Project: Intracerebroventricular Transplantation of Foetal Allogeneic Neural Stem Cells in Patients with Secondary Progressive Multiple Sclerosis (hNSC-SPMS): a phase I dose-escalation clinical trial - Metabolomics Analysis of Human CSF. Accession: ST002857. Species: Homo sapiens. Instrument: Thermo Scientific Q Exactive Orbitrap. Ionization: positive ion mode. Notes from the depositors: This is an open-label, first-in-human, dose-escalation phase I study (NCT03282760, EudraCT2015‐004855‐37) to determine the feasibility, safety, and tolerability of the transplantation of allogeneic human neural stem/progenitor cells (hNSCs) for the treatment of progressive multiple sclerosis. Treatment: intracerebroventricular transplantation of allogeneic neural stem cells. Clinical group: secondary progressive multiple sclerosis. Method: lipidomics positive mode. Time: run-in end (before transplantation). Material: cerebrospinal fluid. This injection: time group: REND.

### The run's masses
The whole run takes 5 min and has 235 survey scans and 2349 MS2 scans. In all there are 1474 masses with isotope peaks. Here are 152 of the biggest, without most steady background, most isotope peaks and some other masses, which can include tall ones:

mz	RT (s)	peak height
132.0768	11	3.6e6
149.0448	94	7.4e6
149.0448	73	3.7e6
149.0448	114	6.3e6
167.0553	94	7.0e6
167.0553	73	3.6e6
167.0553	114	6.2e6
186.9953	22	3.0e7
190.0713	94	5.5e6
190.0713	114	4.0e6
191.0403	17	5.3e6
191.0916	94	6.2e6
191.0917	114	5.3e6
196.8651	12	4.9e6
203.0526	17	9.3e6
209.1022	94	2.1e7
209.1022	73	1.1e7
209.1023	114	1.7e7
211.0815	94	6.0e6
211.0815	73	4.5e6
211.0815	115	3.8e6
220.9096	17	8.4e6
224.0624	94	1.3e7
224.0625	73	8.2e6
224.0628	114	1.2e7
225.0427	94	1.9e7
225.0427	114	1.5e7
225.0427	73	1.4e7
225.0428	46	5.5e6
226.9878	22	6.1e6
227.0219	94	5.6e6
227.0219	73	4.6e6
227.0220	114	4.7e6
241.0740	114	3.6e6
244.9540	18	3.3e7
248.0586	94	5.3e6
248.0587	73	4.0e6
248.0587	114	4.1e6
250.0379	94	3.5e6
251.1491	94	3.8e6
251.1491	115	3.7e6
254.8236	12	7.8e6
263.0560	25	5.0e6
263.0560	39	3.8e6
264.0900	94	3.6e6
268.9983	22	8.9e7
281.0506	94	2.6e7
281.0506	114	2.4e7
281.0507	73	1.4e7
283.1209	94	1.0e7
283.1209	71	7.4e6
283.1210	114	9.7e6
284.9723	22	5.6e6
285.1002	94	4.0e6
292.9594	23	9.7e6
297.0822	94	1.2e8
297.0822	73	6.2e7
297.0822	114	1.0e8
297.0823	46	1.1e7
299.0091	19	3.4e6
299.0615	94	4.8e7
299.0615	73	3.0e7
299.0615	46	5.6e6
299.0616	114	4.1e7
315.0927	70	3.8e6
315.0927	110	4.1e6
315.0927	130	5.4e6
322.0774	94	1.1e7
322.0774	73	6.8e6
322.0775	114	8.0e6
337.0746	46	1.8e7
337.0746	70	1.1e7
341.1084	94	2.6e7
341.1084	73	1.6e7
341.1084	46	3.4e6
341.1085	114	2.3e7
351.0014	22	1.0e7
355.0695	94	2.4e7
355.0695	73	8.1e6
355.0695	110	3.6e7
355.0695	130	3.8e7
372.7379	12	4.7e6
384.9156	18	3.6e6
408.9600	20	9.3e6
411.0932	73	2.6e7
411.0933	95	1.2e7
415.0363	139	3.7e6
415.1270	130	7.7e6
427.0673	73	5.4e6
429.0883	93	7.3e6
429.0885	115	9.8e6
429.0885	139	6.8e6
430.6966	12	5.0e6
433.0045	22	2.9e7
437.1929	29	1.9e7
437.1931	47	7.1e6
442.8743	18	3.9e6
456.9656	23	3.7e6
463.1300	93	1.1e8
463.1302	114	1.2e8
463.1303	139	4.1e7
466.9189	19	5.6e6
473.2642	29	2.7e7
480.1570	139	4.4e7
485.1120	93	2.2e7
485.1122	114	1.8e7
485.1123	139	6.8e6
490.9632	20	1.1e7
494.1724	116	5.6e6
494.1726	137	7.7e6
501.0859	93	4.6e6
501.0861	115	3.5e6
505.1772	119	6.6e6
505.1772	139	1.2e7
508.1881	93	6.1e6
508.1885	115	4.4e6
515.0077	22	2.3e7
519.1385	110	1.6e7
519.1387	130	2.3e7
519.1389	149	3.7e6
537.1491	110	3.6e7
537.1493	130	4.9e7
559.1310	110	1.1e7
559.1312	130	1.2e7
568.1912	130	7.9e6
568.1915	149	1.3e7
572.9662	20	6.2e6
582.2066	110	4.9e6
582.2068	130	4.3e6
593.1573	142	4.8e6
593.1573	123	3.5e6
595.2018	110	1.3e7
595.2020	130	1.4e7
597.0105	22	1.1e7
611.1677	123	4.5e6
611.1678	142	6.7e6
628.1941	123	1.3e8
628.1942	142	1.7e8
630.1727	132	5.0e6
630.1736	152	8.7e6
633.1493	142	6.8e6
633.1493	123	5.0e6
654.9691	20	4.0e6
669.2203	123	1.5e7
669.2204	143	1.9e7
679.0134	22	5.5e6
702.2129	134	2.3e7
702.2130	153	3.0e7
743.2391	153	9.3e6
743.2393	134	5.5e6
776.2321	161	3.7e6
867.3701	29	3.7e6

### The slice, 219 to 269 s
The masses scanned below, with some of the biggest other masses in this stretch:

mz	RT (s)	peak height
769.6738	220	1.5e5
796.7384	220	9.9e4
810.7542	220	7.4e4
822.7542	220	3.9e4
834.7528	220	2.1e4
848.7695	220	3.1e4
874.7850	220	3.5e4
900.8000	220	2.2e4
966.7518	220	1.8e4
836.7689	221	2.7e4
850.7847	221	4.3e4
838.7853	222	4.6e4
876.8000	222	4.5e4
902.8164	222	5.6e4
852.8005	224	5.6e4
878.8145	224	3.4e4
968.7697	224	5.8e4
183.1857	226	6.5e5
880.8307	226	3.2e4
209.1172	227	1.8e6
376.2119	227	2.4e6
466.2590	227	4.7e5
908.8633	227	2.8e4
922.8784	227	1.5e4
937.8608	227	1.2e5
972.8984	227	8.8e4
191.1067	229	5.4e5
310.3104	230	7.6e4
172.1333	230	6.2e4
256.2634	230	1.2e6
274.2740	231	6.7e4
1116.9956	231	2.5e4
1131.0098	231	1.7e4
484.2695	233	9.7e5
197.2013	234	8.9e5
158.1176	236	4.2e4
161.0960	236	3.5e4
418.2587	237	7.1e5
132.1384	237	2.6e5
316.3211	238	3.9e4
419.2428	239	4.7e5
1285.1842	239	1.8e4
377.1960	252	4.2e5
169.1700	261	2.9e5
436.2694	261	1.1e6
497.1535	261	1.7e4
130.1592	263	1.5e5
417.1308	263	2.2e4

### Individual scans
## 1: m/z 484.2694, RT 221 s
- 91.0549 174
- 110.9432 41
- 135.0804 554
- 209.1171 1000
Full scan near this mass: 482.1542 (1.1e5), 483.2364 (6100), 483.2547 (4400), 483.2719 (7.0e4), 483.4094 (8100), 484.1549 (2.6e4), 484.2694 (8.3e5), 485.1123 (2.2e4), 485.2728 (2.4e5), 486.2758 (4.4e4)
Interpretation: Likely formula C28H34O6 ([M+NH4]+, ion C28H38NO6+). Class: Benzene and substituted derivatives.
Fragment ions:
  209.1171 = C12H17O3+
  135.0804 = C9H11O+
  91.0549 = C7H7+
Structure candidates for C28H34O6 [M+NH4]+, most likely first:
  CC(C)(c1ccc(OCC(O)CO)cc1)c1ccc(OCC(O)COCc2ccccc2)cc1 (in silico) (22%)
  not listed (78%)

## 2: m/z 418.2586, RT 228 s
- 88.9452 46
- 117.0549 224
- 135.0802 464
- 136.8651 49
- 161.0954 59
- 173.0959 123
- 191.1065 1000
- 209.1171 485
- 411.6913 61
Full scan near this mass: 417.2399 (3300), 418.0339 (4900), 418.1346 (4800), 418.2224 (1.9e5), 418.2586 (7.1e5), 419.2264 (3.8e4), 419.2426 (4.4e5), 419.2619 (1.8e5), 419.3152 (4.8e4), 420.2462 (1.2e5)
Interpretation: Likely formula C24H32O5 ([M+NH4]+, ion C24H36NO5+). Class: Benzene and substituted derivatives.
Fragment ions:
  209.1171 = C12H17O3+
  191.1065 = C12H15O2+
  173.0959 = C12H13O+
  135.0802 = C9H11O+
  117.0549 = C5H9O3+
Structure candidates for C24H32O5 [M+NH4]+, most likely first:
  CCCOCC(O)COc1ccc(C(C)(C)c2ccc(OCC3CO3)cc2)cc1 (27%)
  CC(C)OCC(O)COc1ccc(C(C)(C)c2ccc(OCC3CO3)cc2)cc1 (in silico) (16%)
  not listed (57%)

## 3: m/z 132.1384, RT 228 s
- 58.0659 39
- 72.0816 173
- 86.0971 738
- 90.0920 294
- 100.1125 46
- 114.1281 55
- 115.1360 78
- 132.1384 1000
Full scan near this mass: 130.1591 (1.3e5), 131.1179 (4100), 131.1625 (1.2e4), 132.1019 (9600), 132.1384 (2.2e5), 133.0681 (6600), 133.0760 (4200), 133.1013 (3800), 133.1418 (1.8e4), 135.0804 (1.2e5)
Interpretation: Composition C7H18NO+; not identified further. Class: Organonitrogen compounds.
Fragment ions:
  132.1384 = C7H18NO+ precursor
  114.1281 = C7H16N+ loss of H2O
  100.1125 = C6H14N+ loss of CH4O
  90.0920 = C4H12NO+ loss of C3H6
  86.0971 = C5H12N+ loss of C2H6O
  72.0816 = C4H10N+ loss of C3H8O
  58.0659 = C3H8N+ loss of C4H10O

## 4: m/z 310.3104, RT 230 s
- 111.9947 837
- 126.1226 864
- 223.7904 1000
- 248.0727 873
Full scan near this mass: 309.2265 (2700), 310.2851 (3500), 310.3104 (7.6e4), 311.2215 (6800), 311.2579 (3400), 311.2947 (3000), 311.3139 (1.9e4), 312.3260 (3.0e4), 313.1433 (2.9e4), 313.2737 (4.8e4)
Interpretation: Tentative composition C20H40NO+. Some main peaks are unassigned, so the spectrum may be mixed.

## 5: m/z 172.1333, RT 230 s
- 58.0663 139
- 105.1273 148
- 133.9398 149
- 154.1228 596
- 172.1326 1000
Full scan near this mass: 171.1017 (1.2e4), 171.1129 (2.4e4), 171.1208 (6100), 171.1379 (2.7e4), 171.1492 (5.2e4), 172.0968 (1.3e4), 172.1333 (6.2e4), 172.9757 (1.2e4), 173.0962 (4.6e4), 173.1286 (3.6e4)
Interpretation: Composition C9H18NO2+; not identified further.
Fragment ions:
  172.1326 = C9H18NO2+ precursor
  154.1228 = C9H16NO+ loss of H2O
  58.0663 = C3H8N+ loss of C6H10O2

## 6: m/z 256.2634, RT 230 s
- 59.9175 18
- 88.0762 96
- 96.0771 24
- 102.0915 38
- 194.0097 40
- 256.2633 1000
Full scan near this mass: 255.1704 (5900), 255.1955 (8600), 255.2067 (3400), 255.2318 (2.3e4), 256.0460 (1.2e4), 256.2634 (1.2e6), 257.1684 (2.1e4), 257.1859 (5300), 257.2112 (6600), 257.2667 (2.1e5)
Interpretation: Composition C16H34NO+; not identified further.
Fragment ions:
  256.2633 = C16H34NO+ precursor
  102.0915 = C5H12NO+ loss of C11H22
  88.0762 = C4H10NO+ loss of C12H24
Structure candidates for C16H33NO [M+H]+, most likely first:
  4-Dodecylmorpholine, CCCCCCCCCCCCN1CCOCC1 (46%)
  Palmitamide, CCCCCCCCCCCCCCCC(N)=O (5%)
  not listed (49%)

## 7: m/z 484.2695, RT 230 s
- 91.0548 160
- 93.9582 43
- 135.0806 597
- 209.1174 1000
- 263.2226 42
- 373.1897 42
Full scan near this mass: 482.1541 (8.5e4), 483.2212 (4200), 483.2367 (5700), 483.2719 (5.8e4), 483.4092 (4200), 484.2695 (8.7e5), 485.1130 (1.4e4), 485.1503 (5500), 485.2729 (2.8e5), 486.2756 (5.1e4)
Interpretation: Likely formula C28H34O6 ([M+NH4]+, ion C28H38NO6+). Class: Benzene and substituted derivatives.
Fragment ions:
  263.2226 = C14H31O4+
  209.1174 = C12H17O3+
  135.0806 = C9H11O+
  91.0548 = C7H7+
Structure candidates for C28H34O6 [M+NH4]+, most likely first:
  CC(C)(c1ccc(OCC(O)CO)cc1)c1ccc(OCC(O)COCc2ccccc2)cc1 (in silico) (22%)
  not listed (78%)

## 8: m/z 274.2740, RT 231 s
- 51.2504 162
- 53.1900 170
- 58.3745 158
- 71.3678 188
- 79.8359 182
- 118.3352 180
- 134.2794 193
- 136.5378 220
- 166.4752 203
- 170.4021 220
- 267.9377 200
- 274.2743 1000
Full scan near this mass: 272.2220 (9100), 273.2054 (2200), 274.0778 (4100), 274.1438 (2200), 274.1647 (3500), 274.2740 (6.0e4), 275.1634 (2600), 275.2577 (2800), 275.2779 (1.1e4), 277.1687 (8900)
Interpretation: Tentative composition C16H36NO2+. A better scan would help confirm this. Some main peaks are unassigned, so the spectrum may be mixed.

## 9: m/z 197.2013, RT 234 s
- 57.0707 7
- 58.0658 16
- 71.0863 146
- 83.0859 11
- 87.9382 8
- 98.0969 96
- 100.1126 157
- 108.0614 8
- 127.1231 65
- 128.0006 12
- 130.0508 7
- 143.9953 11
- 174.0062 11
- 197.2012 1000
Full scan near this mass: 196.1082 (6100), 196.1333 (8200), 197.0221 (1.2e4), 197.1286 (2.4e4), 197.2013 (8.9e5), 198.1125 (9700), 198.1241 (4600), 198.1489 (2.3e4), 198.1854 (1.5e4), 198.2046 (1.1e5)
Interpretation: Composition C12H25N2+; not identified further.
Fragment ions:
  197.2012 = C12H25N2+ precursor
  127.1231 = C7H15N2+ loss of C5H10
  100.1126 = C6H14N+ loss of C6H11N
  98.0969 = C6H12N+ loss of C6H13N
  83.0859 = C6H11+ loss of C6H14N2
  71.0863 = C5H11+ loss of C7H14N2
  58.0658 = C3H8N+ loss of C9H17N
  57.0707 = C4H9+ loss of C8H16N2

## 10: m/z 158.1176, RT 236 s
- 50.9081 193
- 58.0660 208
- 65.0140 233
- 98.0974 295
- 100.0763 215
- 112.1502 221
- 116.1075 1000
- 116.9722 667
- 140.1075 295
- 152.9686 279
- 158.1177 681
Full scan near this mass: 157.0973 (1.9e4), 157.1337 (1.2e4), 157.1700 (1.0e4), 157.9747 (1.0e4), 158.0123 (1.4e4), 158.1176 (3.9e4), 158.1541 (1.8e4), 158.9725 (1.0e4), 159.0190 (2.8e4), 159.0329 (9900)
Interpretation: Composition C8H16NO2+; not identified further.
Fragment ions:
  158.1177 = C8H16NO2+ precursor
  140.1075 = C8H14NO+ loss of H2O
  116.1075 = C6H14NO+ loss of C2H2O
  100.0763 = C5H10NO+ loss of C3H6O
  98.0974 = C6H12N+ loss of C2H4O2
  58.0660 = C3H8N+ loss of C5H8O2

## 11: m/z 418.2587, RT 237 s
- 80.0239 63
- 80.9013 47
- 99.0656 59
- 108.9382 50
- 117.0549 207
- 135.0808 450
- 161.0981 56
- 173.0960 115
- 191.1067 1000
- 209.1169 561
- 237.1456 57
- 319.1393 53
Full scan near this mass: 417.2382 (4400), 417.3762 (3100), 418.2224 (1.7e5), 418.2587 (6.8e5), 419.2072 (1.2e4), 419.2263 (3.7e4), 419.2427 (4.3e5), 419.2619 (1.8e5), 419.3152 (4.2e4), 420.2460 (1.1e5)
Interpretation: Likely formula C24H32O5 ([M+NH4]+, ion C24H36NO5+). Class: Benzene and substituted derivatives.
Fragment ions:
  209.1169 = C12H17O3+
  191.1067 = C12H15O2+
  173.0960 = C12H13O+
  135.0808 = C9H11O+
  117.0549 = C5H9O3+
Structure candidates for C24H32O5 [M+NH4]+, most likely first:
  CCCOCC(O)COc1ccc(C(C)(C)c2ccc(OCC3CO3)cc2)cc1 (27%)
  CC(C)OCC(O)COc1ccc(C(C)(C)c2ccc(OCC3CO3)cc2)cc1 (in silico) (16%)
  not listed (57%)

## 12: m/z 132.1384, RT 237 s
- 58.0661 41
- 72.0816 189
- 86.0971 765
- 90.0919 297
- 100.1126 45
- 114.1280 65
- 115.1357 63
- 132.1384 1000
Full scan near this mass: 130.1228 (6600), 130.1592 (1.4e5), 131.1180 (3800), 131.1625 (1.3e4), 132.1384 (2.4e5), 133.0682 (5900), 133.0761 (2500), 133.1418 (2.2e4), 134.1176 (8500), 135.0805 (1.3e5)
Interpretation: Composition C7H18NO+; not identified further. Class: Organonitrogen compounds.
Fragment ions:
  132.1384 = C7H18NO+ precursor
  114.1280 = C7H16N+ loss of H2O
  100.1126 = C6H14N+ loss of CH4O
  90.0919 = C4H12NO+ loss of C3H6
  86.0971 = C5H12N+ loss of C2H6O
  72.0816 = C4H10N+ loss of C3H8O
  58.0661 = C3H8N+ loss of C4H10O

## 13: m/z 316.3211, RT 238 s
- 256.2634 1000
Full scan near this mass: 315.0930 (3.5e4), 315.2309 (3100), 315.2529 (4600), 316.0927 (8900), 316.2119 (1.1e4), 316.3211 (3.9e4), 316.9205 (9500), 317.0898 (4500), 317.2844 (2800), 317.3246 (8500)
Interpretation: Composition C19H42NO2+; not identified further. Class: Organonitrogen compounds.
Fragment ions:
  256.2634 = C16H34NO+ loss of C3H8O
Structure candidates for C19H38O2 [M+NH4]+, most likely first:
  FA 19:0, CCCCCCCCCCCCCCCCCCC(=O)O (18%)
  not listed (82%)

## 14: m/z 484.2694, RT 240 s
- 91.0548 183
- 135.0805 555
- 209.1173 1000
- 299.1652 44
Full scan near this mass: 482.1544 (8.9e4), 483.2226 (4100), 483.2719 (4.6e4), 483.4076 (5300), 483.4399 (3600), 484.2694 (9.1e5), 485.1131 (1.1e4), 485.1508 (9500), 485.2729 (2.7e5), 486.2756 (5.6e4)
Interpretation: Likely formula C28H34O6 ([M+NH4]+, ion C28H38NO6+). Class: Benzene and substituted derivatives.
Fragment ions:
  299.1652 = C19H23O3+ loss of C9H15NO3
  209.1173 = C12H17O3+
  135.0805 = C9H11O+
  91.0548 = C7H7+
Structure candidates for C28H34O6 [M+NH4]+, most likely first:
  CC(C)(c1ccc(OCC(O)CO)cc1)c1ccc(OCC(O)COCc2ccccc2)cc1 (in silico) (22%)
  not listed (78%)

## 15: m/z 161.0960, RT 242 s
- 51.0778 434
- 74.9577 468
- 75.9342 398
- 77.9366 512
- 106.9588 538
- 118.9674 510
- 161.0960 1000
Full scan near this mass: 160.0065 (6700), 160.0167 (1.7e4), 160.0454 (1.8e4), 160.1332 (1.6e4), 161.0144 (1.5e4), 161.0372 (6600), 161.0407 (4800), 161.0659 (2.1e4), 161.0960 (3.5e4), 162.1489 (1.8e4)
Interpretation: Tentative composition C11H13O+. May be an in-source fragment. Some main peaks are unassigned, so the spectrum may be mixed. The spectrum may be mixed.

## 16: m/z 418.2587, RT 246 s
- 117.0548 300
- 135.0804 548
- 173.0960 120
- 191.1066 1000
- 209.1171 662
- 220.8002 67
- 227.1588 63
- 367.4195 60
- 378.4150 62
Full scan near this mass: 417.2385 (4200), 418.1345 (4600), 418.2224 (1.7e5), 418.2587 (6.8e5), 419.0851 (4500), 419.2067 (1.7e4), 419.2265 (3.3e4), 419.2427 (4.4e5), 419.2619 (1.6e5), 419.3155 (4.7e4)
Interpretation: Likely formula C24H32O5 ([M+NH4]+, ion C24H36NO5+). Class: Benzene and substituted derivatives.
Fragment ions:
  209.1171 = C12H17O3+
  191.1066 = C12H15O2+
  173.0960 = C12H13O+
  135.0804 = C9H11O+
  117.0548 = C5H9O3+
Structure candidates for C24H32O5 [M+NH4]+, most likely first:
  CCCOCC(O)COc1ccc(C(C)(C)c2ccc(OCC3CO3)cc2)cc1 (27%)
  CC(C)OCC(O)COc1ccc(C(C)(C)c2ccc(OCC3CO3)cc2)cc1 (in silico) (16%)
  not listed (57%)

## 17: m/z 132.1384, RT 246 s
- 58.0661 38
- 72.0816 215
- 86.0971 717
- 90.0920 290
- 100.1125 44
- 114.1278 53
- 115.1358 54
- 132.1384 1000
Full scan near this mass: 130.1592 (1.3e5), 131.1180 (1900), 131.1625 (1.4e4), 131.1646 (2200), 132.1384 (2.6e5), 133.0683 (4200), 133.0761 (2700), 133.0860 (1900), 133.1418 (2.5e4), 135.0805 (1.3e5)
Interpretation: Composition C7H18NO+; not identified further. Class: Organonitrogen compounds.
Fragment ions:
  132.1384 = C7H18NO+ precursor
  114.1278 = C7H16N+ loss of H2O
  100.1125 = C6H14N+ loss of CH4O
  90.0920 = C4H12NO+ loss of C3H6
  86.0971 = C5H12N+ loss of C2H6O
  72.0816 = C4H10N+ loss of C3H8O
  58.0661 = C3H8N+ loss of C4H10O

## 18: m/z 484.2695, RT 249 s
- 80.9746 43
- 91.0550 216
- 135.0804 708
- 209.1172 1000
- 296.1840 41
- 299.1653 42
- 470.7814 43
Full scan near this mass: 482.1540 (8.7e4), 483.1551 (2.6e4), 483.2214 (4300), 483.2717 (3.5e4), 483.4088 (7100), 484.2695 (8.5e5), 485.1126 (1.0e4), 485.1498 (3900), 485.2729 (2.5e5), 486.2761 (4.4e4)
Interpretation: Likely formula C28H34O6 ([M+NH4]+, ion C28H38NO6+). Class: Benzene and substituted derivatives.
Fragment ions:
  299.1653 = C19H23O3+ loss of C9H15NO3
  209.1172 = C12H17O3+
  135.0804 = C9H11O+
  91.0550 = C7H7+
Structure candidates for C28H34O6 [M+NH4]+, most likely first:
  CC(C)(c1ccc(OCC(O)CO)cc1)c1ccc(OCC(O)COCc2ccccc2)cc1 (in silico) (22%)
  not listed (78%)

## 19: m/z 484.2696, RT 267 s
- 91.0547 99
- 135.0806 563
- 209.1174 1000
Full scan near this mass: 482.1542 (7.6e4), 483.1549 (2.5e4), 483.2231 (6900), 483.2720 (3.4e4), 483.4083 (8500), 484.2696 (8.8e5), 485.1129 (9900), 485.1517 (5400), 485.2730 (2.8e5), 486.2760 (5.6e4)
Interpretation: Likely formula C28H34O6 ([M+NH4]+, ion C28H38NO6+). Class: Benzene and substituted derivatives.
Fragment ions:
  209.1174 = C12H17O3+
  135.0806 = C9H11O+
  91.0547 = C7H7+
Structure candidates for C28H34O6 [M+NH4]+, most likely first:
  CC(C)(c1ccc(OCC(O)CO)cc1)c1ccc(OCC(O)COCc2ccccc2)cc1 (in silico) (22%)
  not listed (78%)

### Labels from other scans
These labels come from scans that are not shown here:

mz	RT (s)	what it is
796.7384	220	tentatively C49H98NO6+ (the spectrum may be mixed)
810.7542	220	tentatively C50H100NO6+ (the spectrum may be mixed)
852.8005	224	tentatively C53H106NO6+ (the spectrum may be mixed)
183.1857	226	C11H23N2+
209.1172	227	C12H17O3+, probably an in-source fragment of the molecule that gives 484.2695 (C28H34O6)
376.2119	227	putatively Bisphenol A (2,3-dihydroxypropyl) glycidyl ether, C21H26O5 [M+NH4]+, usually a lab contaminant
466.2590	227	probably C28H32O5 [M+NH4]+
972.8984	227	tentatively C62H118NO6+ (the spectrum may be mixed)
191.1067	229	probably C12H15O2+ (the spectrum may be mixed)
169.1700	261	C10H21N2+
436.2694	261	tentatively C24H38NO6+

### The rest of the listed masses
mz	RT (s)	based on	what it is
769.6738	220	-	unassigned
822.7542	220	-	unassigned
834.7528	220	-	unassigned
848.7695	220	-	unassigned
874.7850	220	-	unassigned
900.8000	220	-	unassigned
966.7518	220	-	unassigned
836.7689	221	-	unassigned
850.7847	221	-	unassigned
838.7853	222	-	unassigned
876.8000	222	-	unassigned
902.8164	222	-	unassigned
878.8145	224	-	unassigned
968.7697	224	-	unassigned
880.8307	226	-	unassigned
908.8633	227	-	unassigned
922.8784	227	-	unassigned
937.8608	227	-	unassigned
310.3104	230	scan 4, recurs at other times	tentatively C20H40NO+ (the spectrum may be mixed) (perhaps background, or a peak's tail)
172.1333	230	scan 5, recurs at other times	C9H18NO2+ (perhaps background, or a peak's tail)
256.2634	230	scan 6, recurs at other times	C16H34NO+ (perhaps background, or a peak's tail)
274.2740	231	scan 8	tentatively C16H36NO2+ (the spectrum may be mixed)
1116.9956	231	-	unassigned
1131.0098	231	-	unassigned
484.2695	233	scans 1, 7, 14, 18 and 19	probably C28H34O6 [M+NH4]+
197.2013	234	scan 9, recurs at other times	C12H25N2+ (perhaps background, or a peak's tail)
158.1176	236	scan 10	C8H16NO2+
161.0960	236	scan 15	tentatively C11H13O+ (the spectrum may be mixed)
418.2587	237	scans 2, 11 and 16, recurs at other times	probably C24H32O5 [M+NH4]+ (perhaps background, or a peak's tail)
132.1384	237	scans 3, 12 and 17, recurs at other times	C7H18NO+ (perhaps background, or a peak's tail)
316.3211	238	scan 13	C19H42NO2+
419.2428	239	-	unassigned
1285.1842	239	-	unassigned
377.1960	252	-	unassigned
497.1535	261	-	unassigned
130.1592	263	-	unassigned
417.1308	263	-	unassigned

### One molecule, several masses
- At 233 s, 2 masses probably come from one molecule, C28H34O6: 484.2695 [M+NH4]+ and 209.1172 fragment.